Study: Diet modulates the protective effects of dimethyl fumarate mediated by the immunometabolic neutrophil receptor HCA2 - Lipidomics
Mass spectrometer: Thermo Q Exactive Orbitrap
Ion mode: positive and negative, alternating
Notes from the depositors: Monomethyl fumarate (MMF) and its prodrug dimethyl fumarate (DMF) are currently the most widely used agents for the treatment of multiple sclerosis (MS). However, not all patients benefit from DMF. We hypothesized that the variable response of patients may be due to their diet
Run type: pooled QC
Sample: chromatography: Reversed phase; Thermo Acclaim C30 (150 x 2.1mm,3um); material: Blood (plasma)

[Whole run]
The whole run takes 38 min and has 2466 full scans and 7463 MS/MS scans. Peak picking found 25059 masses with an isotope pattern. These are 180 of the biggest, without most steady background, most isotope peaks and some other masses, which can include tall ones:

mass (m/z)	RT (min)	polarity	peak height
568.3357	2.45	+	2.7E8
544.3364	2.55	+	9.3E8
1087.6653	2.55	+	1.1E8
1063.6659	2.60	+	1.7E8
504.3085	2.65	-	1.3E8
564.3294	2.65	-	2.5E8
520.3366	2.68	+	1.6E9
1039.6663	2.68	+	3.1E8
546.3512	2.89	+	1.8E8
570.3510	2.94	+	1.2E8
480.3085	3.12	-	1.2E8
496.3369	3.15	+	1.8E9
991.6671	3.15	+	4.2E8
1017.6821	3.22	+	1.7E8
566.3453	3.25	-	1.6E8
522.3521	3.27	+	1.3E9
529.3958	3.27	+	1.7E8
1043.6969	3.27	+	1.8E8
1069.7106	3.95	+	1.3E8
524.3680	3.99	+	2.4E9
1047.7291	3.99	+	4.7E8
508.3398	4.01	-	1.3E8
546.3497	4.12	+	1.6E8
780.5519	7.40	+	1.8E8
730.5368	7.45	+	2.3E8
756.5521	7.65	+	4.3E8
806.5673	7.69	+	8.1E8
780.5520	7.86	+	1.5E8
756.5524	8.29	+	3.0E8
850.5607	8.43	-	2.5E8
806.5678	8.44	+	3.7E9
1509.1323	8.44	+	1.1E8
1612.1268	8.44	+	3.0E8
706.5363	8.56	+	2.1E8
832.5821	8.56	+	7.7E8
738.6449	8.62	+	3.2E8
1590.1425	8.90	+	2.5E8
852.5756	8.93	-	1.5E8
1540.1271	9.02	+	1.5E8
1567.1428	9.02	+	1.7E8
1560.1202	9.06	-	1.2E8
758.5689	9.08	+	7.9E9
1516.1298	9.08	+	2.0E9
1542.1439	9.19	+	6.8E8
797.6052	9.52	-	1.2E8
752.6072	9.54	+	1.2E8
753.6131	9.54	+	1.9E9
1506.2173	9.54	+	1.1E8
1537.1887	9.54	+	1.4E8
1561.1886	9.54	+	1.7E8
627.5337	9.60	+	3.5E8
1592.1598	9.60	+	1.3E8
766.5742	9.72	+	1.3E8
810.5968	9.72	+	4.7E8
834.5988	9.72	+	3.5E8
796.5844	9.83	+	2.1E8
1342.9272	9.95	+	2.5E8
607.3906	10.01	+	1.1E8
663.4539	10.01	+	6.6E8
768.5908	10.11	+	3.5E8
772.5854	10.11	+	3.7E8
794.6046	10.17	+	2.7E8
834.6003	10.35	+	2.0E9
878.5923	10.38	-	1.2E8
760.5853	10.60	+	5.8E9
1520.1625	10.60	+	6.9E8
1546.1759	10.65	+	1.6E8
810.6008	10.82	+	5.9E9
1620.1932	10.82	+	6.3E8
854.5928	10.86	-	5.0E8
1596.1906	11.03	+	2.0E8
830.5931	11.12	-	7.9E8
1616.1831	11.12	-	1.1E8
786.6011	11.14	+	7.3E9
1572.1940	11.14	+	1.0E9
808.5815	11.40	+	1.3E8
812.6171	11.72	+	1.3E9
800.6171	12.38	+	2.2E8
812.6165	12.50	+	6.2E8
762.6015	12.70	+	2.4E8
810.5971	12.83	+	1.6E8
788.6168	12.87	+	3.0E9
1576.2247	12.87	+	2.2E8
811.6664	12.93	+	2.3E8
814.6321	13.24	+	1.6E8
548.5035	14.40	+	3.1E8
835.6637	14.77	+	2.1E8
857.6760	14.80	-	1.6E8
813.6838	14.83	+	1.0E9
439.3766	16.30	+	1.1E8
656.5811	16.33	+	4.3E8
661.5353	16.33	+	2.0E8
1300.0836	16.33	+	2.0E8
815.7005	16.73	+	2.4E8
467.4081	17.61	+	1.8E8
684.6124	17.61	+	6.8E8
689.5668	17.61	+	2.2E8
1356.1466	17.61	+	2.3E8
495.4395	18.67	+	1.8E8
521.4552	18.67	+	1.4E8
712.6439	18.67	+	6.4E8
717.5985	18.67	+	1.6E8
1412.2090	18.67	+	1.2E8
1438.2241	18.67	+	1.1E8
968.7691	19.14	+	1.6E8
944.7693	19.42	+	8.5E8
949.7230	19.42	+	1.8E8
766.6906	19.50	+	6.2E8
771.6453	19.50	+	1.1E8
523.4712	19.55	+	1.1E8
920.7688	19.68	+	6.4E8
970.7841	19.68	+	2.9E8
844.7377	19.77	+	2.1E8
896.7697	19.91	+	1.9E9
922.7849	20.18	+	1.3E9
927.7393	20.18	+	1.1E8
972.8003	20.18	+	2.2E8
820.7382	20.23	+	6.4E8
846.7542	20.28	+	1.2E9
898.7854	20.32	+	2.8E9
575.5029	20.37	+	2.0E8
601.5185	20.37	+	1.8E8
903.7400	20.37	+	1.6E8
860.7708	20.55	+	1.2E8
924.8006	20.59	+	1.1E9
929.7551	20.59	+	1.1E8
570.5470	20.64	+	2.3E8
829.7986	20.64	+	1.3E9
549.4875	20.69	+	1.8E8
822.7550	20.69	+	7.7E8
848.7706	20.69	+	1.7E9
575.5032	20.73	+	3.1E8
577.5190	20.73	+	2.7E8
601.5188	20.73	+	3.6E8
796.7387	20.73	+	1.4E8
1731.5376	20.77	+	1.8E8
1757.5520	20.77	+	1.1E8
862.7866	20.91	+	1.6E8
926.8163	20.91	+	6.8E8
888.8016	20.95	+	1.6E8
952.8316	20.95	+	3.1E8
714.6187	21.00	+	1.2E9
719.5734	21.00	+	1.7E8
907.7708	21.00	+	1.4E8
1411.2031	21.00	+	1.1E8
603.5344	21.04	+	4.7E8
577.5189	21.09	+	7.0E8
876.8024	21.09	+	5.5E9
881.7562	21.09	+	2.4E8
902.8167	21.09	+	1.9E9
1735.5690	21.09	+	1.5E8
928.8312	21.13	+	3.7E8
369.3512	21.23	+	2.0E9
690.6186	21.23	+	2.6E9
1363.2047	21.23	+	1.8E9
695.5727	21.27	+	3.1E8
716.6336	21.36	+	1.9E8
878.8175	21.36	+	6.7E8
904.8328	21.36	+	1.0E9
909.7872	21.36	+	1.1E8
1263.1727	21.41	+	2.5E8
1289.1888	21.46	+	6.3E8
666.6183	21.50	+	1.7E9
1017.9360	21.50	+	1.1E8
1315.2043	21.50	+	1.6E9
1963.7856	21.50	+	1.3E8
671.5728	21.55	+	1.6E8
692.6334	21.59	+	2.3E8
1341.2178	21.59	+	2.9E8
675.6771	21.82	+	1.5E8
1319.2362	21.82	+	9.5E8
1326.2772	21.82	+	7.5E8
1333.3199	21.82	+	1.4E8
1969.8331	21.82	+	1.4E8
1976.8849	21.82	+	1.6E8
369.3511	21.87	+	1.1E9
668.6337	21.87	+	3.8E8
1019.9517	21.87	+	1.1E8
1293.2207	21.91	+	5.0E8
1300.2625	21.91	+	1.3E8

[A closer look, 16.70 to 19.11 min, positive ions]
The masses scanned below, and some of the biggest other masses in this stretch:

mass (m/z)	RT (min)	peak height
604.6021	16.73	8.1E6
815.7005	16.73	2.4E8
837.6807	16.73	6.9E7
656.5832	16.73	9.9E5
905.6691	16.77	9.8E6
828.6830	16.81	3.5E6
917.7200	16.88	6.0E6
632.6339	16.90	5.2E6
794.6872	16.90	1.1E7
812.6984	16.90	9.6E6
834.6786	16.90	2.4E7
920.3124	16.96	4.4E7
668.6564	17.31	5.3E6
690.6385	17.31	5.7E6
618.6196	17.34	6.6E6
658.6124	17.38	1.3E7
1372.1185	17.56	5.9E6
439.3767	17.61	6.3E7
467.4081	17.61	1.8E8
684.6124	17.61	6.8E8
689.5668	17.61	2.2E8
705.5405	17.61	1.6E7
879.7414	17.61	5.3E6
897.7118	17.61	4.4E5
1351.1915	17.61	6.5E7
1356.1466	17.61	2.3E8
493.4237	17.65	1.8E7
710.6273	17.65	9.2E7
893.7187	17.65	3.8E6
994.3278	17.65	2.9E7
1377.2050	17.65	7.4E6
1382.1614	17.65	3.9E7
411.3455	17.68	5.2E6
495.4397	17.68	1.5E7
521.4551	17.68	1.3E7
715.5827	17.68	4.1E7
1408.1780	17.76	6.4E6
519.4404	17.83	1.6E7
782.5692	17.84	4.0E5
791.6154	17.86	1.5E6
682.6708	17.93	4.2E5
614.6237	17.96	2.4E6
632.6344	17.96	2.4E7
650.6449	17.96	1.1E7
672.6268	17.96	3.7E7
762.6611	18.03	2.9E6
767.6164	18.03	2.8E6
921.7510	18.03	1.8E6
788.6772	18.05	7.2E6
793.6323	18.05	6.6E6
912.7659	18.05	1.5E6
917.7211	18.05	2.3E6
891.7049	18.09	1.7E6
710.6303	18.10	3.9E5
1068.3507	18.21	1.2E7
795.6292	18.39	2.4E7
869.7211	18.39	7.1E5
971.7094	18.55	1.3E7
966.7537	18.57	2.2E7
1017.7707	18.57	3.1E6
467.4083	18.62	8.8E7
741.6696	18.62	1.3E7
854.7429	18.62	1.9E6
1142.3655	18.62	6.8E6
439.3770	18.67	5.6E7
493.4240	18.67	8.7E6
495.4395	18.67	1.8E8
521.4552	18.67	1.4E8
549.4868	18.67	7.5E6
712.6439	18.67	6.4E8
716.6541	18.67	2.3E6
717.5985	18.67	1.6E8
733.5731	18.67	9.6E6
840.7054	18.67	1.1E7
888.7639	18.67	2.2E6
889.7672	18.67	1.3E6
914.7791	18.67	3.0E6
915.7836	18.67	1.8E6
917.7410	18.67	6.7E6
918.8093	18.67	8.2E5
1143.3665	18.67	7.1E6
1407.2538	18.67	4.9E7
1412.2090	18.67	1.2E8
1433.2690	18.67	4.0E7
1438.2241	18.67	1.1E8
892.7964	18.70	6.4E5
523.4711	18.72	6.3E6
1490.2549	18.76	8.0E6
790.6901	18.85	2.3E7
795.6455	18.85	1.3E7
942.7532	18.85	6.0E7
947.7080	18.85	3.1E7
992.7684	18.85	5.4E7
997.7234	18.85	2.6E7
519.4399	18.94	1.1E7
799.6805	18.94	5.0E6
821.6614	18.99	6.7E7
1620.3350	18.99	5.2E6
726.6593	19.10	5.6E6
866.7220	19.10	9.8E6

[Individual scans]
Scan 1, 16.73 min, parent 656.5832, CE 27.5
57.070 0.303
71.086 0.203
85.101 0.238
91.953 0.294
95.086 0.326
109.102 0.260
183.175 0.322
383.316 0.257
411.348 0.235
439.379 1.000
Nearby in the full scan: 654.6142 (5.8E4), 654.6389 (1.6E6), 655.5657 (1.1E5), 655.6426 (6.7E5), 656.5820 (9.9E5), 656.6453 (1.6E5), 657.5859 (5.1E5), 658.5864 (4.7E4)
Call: Composition C39H78NO6+; not identified further. Estimated probability 0.98. Likely class: Glycerolipids.
Fragment ions:
- 439.379: C27H51O4+
- 411.348: C25H47O4+
- 383.316: C23H43O4+
- 183.175: C12H23O+
- 109.102: C8H13+
- 95.086: C7H11+
- 85.101: C6H13+
- 71.086: C5H11+
- 57.070: C4H9+

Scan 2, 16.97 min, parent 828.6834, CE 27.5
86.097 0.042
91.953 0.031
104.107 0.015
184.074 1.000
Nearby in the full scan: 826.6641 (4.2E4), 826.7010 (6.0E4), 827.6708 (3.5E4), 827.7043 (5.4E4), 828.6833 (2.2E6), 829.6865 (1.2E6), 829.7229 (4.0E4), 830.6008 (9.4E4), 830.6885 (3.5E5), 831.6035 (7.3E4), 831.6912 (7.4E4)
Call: C48H95NO7P+; most likely C48H94NO7P as [M+H]+. No structure assigned. Estimated probability 0.99. Likely class: Glycerophospholipids.
Fragment ions:
- 184.074: C5H15NO4P+
- 86.097: C5H12N+

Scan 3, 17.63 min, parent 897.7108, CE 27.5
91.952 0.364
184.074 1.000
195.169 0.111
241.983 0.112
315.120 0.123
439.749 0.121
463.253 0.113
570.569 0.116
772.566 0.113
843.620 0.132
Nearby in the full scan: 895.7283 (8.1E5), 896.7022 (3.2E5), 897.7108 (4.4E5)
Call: Tentative composition C52H99NO8P+. The selected precursor is its M+1 isotope peak.

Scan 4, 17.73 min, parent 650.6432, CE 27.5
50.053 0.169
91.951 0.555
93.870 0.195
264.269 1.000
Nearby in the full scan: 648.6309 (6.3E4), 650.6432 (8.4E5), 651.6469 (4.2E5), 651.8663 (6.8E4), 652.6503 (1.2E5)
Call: A weak lead: Cer 42:1;O2, C42H83NO3, [M+H]+. Estimated probability 0.58.
Fragment ions:
- 264.269: C18H34N+

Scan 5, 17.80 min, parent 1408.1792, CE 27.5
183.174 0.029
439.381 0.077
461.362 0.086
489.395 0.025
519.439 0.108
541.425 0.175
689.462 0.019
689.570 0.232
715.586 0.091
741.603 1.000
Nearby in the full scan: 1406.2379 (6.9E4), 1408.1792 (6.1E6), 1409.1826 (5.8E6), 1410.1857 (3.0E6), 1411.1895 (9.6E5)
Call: Tentative composition C86H160NaO12+. This ion alone may not settle the call. Much of the strong signal is not assigned to this ion.

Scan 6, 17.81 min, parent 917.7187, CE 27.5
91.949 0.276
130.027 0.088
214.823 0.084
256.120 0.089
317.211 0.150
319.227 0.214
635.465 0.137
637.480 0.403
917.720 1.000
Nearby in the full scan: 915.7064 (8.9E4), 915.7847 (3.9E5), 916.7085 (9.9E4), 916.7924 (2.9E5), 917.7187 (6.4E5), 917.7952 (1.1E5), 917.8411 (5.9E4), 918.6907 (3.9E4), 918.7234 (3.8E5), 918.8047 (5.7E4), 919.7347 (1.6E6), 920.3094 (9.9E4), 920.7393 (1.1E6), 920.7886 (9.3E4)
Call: C57H98NaO7+; most likely C57H98O7 as [M+Na]+. No structure assigned. Estimated probability 0.73.

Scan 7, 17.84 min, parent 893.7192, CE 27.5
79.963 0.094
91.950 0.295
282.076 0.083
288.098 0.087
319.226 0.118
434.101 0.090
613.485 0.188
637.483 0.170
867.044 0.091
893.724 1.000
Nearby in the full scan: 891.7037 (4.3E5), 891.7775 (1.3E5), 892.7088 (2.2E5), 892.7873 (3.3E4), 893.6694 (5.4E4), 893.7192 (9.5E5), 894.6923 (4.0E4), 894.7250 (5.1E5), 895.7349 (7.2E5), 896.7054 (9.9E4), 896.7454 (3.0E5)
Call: Composition C55H98NaO7+; not identified further. This scan alone may not settle the call.

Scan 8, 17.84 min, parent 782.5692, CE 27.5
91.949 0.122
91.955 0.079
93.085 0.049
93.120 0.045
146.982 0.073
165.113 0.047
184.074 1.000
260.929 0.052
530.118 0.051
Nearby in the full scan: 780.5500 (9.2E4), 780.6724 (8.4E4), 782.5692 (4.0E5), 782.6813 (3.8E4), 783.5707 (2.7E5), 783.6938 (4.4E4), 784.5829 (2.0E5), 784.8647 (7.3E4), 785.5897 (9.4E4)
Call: C44H81NO8P+; most likely C44H80NO8P as [M+H]+. No structure assigned. Estimated probability 0.80.
Fragment ions:
- 184.074: C5H15NO4P+
- 165.113: C7H17O4+

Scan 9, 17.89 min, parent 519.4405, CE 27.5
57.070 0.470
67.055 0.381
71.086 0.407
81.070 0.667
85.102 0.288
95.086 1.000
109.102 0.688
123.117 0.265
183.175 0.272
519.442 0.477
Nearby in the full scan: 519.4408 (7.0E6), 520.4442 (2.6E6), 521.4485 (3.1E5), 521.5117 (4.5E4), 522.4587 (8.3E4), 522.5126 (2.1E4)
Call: Tentative composition C33H59O4+. Estimated probability 0.76. Likely class: Glycerolipids.
Fragment ions:
- 519.442: precursor
- 183.175: C12H23O+
- 123.117: C9H15+
- 109.102: C8H13+
- 95.086: C7H11+
- 85.102: C6H13+
- 81.070: C6H9+
- 71.086: C5H11+
- 67.055: C5H7+
- 57.070: C4H9+

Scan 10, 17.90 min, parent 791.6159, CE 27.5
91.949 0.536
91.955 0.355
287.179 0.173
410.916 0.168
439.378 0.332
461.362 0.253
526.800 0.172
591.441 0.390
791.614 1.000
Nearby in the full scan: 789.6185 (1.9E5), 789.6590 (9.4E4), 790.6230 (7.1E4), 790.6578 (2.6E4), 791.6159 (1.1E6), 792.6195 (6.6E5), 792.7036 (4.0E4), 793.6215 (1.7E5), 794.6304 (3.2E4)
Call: Composition C49H84NaO6+; not identified further. This scan alone may not settle the call.

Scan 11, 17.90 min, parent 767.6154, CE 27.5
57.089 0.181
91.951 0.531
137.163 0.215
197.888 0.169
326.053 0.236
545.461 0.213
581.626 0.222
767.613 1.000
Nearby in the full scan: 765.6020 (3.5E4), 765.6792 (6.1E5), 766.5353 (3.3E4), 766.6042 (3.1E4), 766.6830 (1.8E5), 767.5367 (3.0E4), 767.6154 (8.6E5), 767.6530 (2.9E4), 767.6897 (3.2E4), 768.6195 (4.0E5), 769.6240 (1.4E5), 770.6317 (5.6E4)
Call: Composition C47H84NaO6+; not identified further. This scan alone may not settle the call.

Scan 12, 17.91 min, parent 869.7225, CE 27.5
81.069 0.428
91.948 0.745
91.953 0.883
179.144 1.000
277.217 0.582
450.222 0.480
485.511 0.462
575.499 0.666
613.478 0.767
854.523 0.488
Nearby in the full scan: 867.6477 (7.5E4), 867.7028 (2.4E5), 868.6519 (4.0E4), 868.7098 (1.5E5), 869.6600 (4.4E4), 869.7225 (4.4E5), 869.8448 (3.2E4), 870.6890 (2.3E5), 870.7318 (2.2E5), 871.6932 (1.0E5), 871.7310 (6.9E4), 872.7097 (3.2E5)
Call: Tentative composition C55H97O7+. This ion alone may not settle the call.

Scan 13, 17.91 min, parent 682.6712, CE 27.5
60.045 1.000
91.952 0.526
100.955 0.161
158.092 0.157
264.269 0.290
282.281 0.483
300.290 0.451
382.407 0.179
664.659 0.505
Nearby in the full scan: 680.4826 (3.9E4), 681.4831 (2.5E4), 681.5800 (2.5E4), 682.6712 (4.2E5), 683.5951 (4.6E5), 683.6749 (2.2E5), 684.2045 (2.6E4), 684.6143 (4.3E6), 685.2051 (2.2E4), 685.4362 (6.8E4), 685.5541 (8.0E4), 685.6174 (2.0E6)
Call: A weak lead: Cer 43:0;O3, C43H87NO4, [M+H]+. Estimated probability 0.68.
Fragment ions:
- 664.659: C43H86NO3+ (loss of H2O)
- 382.407: C25H52NO+
- 300.290: C18H38NO2+
- 282.281: C18H36NO+
- 264.269: C18H34N+
- 60.045: C2H6NO+

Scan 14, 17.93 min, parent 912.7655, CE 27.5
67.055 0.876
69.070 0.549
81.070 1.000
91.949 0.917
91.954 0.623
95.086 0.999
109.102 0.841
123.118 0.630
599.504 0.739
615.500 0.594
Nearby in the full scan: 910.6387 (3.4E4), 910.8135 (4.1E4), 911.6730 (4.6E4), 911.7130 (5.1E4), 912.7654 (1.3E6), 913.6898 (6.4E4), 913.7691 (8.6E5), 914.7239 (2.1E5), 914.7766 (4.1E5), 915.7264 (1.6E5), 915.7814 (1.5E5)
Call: Elutes with scan 6, and together they fit one molecule, C57H98O7, as [M+Na]+ there and [M+NH4]+ here. So this ion is probably C57H102NO7+.
Fragment ions:
- 615.500: C39H67O5+
- 599.504: C39H67O4+
- 123.118: C9H15+
- 109.102: C8H13+
- 95.086: C7H11+
- 81.070: C6H9+
- 69.070: C5H9+
- 67.055: C5H7+

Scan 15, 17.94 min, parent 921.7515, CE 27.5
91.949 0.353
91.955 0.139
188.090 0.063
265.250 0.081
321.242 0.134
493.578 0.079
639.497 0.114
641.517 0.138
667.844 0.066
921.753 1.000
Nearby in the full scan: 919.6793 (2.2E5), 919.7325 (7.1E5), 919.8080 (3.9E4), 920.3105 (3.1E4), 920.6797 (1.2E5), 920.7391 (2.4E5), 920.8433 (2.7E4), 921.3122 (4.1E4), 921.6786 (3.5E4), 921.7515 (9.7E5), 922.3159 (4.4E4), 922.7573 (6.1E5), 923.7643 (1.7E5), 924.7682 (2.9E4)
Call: Composition C57H102NaO7+; not identified further. This scan alone may not settle the call.

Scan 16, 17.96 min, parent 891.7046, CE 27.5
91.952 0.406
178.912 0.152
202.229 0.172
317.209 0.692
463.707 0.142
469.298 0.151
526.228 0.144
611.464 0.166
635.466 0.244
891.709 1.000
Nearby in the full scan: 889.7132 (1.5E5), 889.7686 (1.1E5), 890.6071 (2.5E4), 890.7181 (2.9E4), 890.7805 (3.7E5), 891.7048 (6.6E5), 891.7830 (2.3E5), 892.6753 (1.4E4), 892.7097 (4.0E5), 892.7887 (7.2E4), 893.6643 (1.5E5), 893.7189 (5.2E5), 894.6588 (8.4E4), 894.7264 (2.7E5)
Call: Tentative composition C55H96NaO7+. This scan alone may not settle the call.

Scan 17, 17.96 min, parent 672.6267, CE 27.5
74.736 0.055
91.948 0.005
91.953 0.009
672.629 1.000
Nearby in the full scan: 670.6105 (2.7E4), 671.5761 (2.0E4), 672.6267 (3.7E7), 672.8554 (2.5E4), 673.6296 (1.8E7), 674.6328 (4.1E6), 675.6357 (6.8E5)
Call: This mass peaks at the same time as that of scan 4, and the two masses fit one molecule, C42H83NO3, as [M+H]+ there and [M+Na]+ here. That would make the ion C42H83NNaO3+.

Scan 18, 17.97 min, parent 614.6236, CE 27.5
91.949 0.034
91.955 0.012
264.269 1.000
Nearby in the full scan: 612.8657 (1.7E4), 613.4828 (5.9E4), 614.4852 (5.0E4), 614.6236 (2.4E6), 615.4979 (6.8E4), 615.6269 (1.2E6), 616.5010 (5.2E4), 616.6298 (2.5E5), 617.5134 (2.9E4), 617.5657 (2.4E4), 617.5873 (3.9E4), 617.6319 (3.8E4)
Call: A weak lead: Cer 42:1;O2, C42H83NO3, [M+H-2H2O]+. This scan alone may not settle the call. Estimated probability 0.77.
Fragment ions:
- 264.269: C18H34N+

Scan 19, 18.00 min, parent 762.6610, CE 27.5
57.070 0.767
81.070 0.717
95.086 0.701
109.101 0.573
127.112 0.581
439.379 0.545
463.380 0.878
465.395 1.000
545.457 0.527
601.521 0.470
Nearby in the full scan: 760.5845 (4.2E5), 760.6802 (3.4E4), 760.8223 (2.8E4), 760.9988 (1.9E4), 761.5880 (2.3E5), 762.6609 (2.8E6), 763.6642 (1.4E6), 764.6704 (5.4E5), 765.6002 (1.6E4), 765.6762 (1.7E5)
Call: triacylglycerol; TG 44:3; C47H84O6; [M+NH4]+.
Fragment ions:
- 601.521: C39H69O4+
- 545.457: C35H61O4+
- 465.395: C29H53O4+
- 463.380: C29H51O4+
- 439.379: C27H51O4+
- 127.112: C8H15O+
- 109.101: C8H13+
- 95.086: C7H11+
- 81.070: C6H9+
- 57.070: C4H9+

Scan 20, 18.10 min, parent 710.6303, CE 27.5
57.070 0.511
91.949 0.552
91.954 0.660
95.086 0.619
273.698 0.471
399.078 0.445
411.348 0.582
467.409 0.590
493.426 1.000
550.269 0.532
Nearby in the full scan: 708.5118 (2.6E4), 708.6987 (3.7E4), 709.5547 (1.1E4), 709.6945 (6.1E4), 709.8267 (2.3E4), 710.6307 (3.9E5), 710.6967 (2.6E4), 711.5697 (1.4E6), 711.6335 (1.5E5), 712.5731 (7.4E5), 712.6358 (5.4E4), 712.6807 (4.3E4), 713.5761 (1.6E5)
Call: C43H84NO6+; most likely C43H80O6 as [M+NH4]+. No structure assigned.

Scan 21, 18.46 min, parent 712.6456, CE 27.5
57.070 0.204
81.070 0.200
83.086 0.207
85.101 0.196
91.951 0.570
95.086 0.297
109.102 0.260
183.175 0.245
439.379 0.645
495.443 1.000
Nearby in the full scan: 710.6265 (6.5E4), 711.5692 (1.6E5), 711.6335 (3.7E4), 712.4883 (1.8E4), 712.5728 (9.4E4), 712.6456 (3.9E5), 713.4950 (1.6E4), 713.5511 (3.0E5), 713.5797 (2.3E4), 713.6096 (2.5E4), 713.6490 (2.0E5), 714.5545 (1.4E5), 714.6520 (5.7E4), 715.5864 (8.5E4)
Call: Level 3: TG 40:0 | C43H82O6 | [M+NH4]+.
Fragment ions:
- 495.443: C31H59O4+
- 439.379: C27H51O4+
- 183.175: C12H23O+
- 109.102: C8H13+
- 95.086: C7H11+
- 85.101: C6H13+
- 83.086: C6H11+
- 81.070: C6H9+
- 57.070: C4H9+

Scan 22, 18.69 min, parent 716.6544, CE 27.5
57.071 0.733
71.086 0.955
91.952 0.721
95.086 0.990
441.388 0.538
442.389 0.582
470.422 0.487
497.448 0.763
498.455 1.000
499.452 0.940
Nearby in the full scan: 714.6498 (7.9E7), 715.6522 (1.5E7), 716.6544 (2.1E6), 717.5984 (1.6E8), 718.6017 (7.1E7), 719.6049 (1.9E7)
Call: Formula candidates: C46H86NO4+ 0.66. The first would be C46H82O4 as [M+NH4]+. Under C46H86NO4+: fragment formulas: 499.452 C34H59O2+, 498.455 C30H60NO4+, 470.422 C28H56NO4+, 442.389 C26H52NO4+, 95.086 C7H11+, 71.086 C5H11+, 57.071 C4H9+.

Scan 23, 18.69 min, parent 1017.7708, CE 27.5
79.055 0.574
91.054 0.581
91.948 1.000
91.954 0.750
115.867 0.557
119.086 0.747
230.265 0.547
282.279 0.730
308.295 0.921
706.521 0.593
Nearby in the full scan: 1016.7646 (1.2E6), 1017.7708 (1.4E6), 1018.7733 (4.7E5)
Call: Composition C67H102NO6+; not identified further. Estimated probability 0.95. Likely class: Glycerolipids. The selected precursor is its M+1 isotope peak.

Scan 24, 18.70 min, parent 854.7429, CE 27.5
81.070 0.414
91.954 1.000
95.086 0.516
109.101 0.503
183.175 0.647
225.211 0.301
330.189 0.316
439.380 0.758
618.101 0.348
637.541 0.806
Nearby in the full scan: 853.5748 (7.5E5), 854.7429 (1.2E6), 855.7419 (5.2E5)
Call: Tentative composition C51H100NO8+. Estimated probability 0.74.
Fragment ions:
- 637.541: C39H73O6+
- 439.380: C27H51O4+
- 183.175: C12H23O+
- 109.101: C8H13+
- 95.086: C7H11+
- 81.070: C6H9+

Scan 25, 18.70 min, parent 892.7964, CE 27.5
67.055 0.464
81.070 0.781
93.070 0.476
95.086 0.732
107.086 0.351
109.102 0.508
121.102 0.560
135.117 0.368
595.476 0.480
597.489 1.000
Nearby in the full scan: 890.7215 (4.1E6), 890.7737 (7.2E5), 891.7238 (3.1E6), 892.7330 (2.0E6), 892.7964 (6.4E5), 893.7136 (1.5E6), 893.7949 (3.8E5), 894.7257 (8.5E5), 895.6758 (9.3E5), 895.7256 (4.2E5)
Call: Tentative composition C55H106NO7+. Estimated probability 0.56. The spectrum may be mixed.
Fragment ions:
- 135.117: C10H15+
- 121.102: C9H13+
- 109.102: C8H13+
- 107.086: C8H11+
- 95.086: C7H11+
- 93.070: C7H9+
- 81.070: C6H9+
- 67.055: C5H7+

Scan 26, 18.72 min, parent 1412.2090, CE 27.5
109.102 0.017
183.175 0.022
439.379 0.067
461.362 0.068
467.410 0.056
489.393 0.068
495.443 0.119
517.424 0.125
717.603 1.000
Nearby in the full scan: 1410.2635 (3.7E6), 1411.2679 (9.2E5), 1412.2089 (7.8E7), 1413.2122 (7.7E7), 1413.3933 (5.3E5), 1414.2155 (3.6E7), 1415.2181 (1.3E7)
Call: This mass peaks at the same time as that of scan 21, and the two masses fit one molecule, C43H82O6, as [M+NH4]+ there and [2M+Na]+ here. That would make the ion C86H164NaO12+.

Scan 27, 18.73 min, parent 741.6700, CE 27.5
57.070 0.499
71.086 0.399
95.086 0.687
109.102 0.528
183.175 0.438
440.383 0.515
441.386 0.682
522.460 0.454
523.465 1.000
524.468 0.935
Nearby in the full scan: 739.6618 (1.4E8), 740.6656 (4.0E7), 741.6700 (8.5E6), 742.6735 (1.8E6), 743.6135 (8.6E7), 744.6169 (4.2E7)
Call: Tentative composition C44H89N2O6+. This ion alone may not settle the call. Estimated probability 0.59.
Fragment ions:
- 524.468: C32H62NO4+
- 183.175: C12H23O+
- 109.102: C8H13+
- 95.086: C7H11+
- 71.086: C5H11+
- 57.070: C4H9+

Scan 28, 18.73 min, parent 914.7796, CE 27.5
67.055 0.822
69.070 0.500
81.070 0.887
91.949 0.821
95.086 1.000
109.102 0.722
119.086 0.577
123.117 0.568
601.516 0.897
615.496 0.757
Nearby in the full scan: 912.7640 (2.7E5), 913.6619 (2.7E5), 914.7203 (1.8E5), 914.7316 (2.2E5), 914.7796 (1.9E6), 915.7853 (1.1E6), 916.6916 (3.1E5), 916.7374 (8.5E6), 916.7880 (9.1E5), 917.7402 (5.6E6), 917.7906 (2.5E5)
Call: Composition C57H104NO7+; not identified further. Estimated probability 0.96.
Fragment ions:
- 615.496: C39H67O5+
- 123.117: C9H15+
- 119.086: C9H11+
- 109.102: C8H13+
- 95.086: C7H11+
- 81.070: C6H9+
- 69.070: C5H9+
- 67.055: C5H7+

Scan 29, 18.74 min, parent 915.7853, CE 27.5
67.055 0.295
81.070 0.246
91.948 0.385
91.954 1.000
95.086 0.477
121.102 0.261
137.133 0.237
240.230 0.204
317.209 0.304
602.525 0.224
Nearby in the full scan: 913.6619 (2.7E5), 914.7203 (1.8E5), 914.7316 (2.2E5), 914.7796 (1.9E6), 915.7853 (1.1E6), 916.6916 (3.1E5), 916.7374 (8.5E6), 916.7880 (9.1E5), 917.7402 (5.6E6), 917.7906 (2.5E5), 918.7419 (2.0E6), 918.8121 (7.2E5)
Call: Composition C57H104NO7+; not identified further. The selected precursor is its M+1 isotope peak.

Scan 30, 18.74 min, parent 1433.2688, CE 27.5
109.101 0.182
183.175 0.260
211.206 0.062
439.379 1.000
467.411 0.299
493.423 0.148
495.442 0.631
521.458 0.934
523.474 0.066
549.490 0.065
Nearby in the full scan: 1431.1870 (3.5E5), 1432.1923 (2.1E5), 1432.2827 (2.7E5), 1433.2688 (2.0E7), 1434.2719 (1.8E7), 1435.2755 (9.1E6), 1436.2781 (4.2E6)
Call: Fragments with one fitting formula: 109.101 C8H13+.

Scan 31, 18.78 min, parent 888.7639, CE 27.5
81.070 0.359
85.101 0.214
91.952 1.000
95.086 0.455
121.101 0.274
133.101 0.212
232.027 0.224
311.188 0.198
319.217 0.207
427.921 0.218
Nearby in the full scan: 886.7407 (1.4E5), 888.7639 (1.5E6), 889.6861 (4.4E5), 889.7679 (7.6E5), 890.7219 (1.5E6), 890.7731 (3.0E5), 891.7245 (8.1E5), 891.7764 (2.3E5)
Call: Composition C55H102NO7+; not identified further. This scan alone may not settle the call. Estimated probability 0.91.
Fragment ions:
- 319.217: C19H29NO3+•
- 311.188: C17H27O5+
- 133.101: C10H13+
- 121.101: C9H13+
- 95.086: C7H11+
- 85.101: C6H13+
- 81.070: C6H9+

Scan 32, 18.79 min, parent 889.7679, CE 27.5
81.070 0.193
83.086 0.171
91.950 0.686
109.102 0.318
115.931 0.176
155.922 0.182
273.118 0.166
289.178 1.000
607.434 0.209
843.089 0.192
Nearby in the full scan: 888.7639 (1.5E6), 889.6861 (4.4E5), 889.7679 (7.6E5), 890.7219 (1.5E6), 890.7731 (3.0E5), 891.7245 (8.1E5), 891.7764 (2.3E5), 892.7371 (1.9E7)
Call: Tentative composition C55H102NO7+. The selected precursor is its M+1 isotope peak.

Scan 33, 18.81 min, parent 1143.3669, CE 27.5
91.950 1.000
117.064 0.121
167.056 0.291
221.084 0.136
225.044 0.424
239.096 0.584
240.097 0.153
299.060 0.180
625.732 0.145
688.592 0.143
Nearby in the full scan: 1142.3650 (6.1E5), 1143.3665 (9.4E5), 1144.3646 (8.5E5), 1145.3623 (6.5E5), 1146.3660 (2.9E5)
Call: Reads as siloxane background ion. Estimated probability 0.95.

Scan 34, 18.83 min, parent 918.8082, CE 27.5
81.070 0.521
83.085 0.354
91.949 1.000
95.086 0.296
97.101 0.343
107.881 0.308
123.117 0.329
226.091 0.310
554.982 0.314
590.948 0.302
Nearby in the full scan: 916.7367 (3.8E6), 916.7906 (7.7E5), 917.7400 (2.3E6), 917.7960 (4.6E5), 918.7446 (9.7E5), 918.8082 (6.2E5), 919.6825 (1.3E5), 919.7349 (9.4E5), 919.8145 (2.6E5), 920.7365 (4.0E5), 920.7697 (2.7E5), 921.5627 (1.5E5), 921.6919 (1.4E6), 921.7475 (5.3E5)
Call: Tentative composition C57H108NO7+. This scan alone may not settle the call. Much of the strong signal is not assigned to this ion. The spectrum may be mixed.

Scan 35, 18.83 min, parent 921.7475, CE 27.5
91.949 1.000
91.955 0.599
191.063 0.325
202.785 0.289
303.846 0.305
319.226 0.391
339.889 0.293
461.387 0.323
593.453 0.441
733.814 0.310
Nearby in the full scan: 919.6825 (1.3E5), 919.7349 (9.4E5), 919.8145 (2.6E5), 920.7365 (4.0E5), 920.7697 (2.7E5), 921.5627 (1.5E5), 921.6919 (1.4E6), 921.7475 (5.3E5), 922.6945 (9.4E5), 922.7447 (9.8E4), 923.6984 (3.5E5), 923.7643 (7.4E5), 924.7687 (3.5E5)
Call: Tentative composition C57H100NaO7+. The selected precursor is its M+2 isotope peak. The spectrum may be mixed.

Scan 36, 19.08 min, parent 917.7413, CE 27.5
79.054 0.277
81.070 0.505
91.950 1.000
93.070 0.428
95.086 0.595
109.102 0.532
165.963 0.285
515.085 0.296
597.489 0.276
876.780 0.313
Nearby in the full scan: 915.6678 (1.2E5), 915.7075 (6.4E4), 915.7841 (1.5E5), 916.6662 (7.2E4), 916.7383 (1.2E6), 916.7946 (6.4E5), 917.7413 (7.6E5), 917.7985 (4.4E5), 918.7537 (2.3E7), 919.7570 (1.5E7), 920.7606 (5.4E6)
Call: Tentative composition C59H98NO6+. The selected precursor is its M+1 isotope peak. Estimated probability 0.70.

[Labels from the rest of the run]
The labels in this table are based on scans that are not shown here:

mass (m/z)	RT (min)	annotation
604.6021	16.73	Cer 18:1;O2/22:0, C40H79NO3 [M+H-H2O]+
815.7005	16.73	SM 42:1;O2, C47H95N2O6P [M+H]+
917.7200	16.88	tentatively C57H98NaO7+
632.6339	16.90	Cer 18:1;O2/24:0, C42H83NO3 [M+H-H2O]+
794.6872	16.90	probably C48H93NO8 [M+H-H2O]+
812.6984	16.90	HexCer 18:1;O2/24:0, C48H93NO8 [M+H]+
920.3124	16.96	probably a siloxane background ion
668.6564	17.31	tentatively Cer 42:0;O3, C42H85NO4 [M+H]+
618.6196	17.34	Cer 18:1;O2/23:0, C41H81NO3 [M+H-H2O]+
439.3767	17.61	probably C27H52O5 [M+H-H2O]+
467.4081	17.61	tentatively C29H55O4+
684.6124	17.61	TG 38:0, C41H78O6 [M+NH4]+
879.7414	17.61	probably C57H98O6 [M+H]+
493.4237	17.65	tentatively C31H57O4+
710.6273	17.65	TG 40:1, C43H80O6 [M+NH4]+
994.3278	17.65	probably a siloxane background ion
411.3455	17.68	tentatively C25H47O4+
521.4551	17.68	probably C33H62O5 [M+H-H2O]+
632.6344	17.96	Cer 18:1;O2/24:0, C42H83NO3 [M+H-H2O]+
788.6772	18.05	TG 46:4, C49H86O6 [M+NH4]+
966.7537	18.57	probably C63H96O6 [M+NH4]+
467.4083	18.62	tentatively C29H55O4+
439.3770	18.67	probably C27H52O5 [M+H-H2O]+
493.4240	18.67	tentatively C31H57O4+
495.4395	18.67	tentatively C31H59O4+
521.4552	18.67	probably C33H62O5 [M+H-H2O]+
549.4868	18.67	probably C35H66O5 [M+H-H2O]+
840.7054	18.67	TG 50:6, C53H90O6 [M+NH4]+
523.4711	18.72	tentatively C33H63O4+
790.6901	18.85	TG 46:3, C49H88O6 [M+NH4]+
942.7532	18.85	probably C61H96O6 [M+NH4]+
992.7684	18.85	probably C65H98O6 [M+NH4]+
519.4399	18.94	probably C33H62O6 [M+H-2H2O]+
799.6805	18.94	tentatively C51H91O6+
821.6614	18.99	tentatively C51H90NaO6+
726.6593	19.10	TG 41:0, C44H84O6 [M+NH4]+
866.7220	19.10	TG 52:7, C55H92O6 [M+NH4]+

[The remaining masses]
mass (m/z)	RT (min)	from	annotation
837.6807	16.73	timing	probably [M+Na]+ of the molecule that gives 815.7005 (SM 42:1;O2)
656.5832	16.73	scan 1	C39H78NO6+
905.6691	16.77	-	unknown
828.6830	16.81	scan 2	probably C48H94NO7P [M+H]+
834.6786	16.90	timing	probably [M+Na]+ of the molecule that gives 812.6984 (HexCer 18:1;O2/24:0)
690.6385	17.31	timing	probably [M+Na]+ of the molecule that gives 668.6564 (tentatively Cer 42:0;O3)
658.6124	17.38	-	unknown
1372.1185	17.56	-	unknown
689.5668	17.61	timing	probably [M+Na]+ of the molecule that gives 684.6124 (TG 38:0)
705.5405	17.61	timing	probably [M+K]+ of the molecule that gives 684.6124 (TG 38:0)
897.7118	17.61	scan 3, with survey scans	probably an isotope peak of 896.7064
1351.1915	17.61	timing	probably [2M+NH4]+ of the molecule that gives 684.6124 (TG 38:0)
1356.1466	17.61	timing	probably [2M+Na]+ of the molecule that gives 684.6124 (TG 38:0)
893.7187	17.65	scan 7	probably C55H98NaO7+
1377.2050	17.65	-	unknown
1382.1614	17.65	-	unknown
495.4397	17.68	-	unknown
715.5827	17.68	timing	probably [M+Na]+ of the molecule that gives 710.6273 (TG 40:1)
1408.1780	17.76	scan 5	tentatively C86H160NaO12+ (the spectrum may be mixed)
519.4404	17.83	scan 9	tentatively C33H59O4+
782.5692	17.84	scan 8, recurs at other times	probably C44H80NO8P [M+H]+ (perhaps background, or a peak's tail)
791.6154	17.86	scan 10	probably C49H84NaO6+
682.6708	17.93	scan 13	tentatively Cer 43:0;O3, C43H87NO4 [M+H]+
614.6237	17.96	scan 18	tentatively Cer 42:1;O2, C42H83NO3 [M+H-2H2O]+
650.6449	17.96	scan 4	tentatively Cer 42:1;O2, C42H83NO3 [M+H]+
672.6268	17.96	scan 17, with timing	probably [M+Na]+ of the molecule that gives 650.6449 (tentatively Cer 42:1;O2)
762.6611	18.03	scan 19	TG 44:3, C47H84O6 [M+NH4]+
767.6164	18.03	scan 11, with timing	probably [M+Na]+ of the molecule that gives 762.6611 (TG 44:3)
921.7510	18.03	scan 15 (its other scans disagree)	probably C57H102NaO7+
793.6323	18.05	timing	probably [M+Na]+ of the molecule that gives 788.6772 (TG 46:4)
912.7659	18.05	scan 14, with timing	probably [M+NH4]+ of the molecule that gives 917.7211 (C57H98O7)
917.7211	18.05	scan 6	probably C57H98O7 [M+Na]+
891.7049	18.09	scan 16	tentatively C55H96NaO7+
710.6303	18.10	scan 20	probably C43H80O6 [M+NH4]+
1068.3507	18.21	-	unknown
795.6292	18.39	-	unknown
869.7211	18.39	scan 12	tentatively C55H97O7+
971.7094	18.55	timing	probably [M+Na]+ of the molecule that gives 966.7537 (C63H96O6)
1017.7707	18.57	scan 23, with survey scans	probably an isotope peak of 1016.7665
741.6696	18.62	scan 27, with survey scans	probably an isotope peak of 738.6588, and not the ion that its scan alone suggests
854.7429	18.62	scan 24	tentatively C51H100NO8+
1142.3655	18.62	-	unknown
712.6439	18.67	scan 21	TG 40:0, C43H82O6 [M+NH4]+
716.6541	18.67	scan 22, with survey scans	probably an isotope peak of 712.6439
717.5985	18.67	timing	probably [M+Na]+ of the molecule that gives 712.6439 (TG 40:0)
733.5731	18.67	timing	probably [M+K]+ of the molecule that gives 712.6439 (TG 40:0)
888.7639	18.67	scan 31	probably C55H102NO7+
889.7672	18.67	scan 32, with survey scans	probably an isotope peak of 888.7639
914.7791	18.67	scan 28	C57H104NO7+
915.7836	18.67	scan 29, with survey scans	probably an isotope peak of 914.7791
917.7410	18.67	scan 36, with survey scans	probably an isotope peak of 916.7379
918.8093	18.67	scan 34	tentatively C57H108NO7+ (the spectrum may be mixed)
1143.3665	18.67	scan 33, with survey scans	probably an isotope peak of 1142.3655
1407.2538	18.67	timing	probably [2M+NH4]+ of the molecule that gives 712.6439 (TG 40:0)
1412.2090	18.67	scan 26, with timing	probably [2M+Na]+ of the molecule that gives 712.6439 (TG 40:0)
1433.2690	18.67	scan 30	unknown
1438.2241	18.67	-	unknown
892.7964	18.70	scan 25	tentatively C55H106NO7+ (the spectrum may be mixed)
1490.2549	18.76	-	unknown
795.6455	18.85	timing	probably [M+Na]+ of the molecule that gives 790.6901 (TG 46:3)
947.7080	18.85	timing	probably [M+Na]+ of the molecule that gives 942.7532 (C61H96O6)
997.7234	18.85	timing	probably [M+Na]+ of the molecule that gives 992.7684 (C65H98O6)
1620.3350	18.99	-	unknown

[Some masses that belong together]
- At 16.73 min, 2 masses probably come from one molecule, SM 42:1;O2 (C47H95N2O6P): 815.7005 [M+H]+ and 837.6807 [M+Na]+.
- At 16.90 min, 2 masses probably come from one molecule, HexCer 18:1;O2/24:0 (C48H93NO8): 812.6984 [M+H]+ and 834.6786 [M+Na]+.
- At 17.31 min, 2 masses probably come from one molecule, tentatively Cer 42:0;O3 (C42H85NO4): 668.6564 [M+H]+ and 690.6385 [M+Na]+.
- At 17.61 min, 5 masses probably come from one molecule, TG 38:0 (C41H78O6): 684.6124 [M+NH4]+, 689.5668 [M+Na]+, 705.5405 [M+K]+, 1356.1466 [2M+Na]+ and 1351.1915 [2M+NH4]+.
- At 17.65 min, 2 masses probably come from one molecule, TG 40:1 (C43H80O6): 710.6273 [M+NH4]+ and 715.5827 [M+Na]+.
- At 17.96 min, 2 masses probably come from one molecule, tentatively Cer 42:1;O2 (C42H83NO3): 650.6449 [M+H]+ and 672.6268 [M+Na]+.
- At 18.03 min, 2 masses probably come from one molecule, TG 44:3 (C47H84O6): 762.6611 [M+NH4]+ and 767.6164 [M+Na]+.
- At 18.05 min, 2 masses probably come from one molecule, TG 46:4 (C49H86O6): 788.6772 [M+NH4]+ and 793.6323 [M+Na]+.
- At 18.05 min, 2 masses probably come from one molecule, C57H98O7: 917.7211 [M+Na]+ and 912.7659 [M+NH4]+.
- At 18.57 min, 2 masses probably come from one molecule, C63H96O6: 966.7537 [M+NH4]+ and 971.7094 [M+Na]+.
- At 18.67 min, 5 masses probably come from one molecule, TG 40:0 (C43H82O6): 712.6439 [M+NH4]+, 717.5985 [M+Na]+, 733.5731 [M+K]+, 1412.2090 [2M+Na]+ and 1407.2538 [2M+NH4]+.
- At 18.85 min, 2 masses probably come from one molecule, TG 46:3 (C49H88O6): 790.6901 [M+NH4]+ and 795.6455 [M+Na]+.
- At 18.85 min, 2 masses probably come from one molecule, C61H96O6: 942.7532 [M+NH4]+ and 947.7080 [M+Na]+.
- At 18.85 min, 2 masses probably come from one molecule, C65H98O6: 992.7684 [M+NH4]+ and 997.7234 [M+Na]+.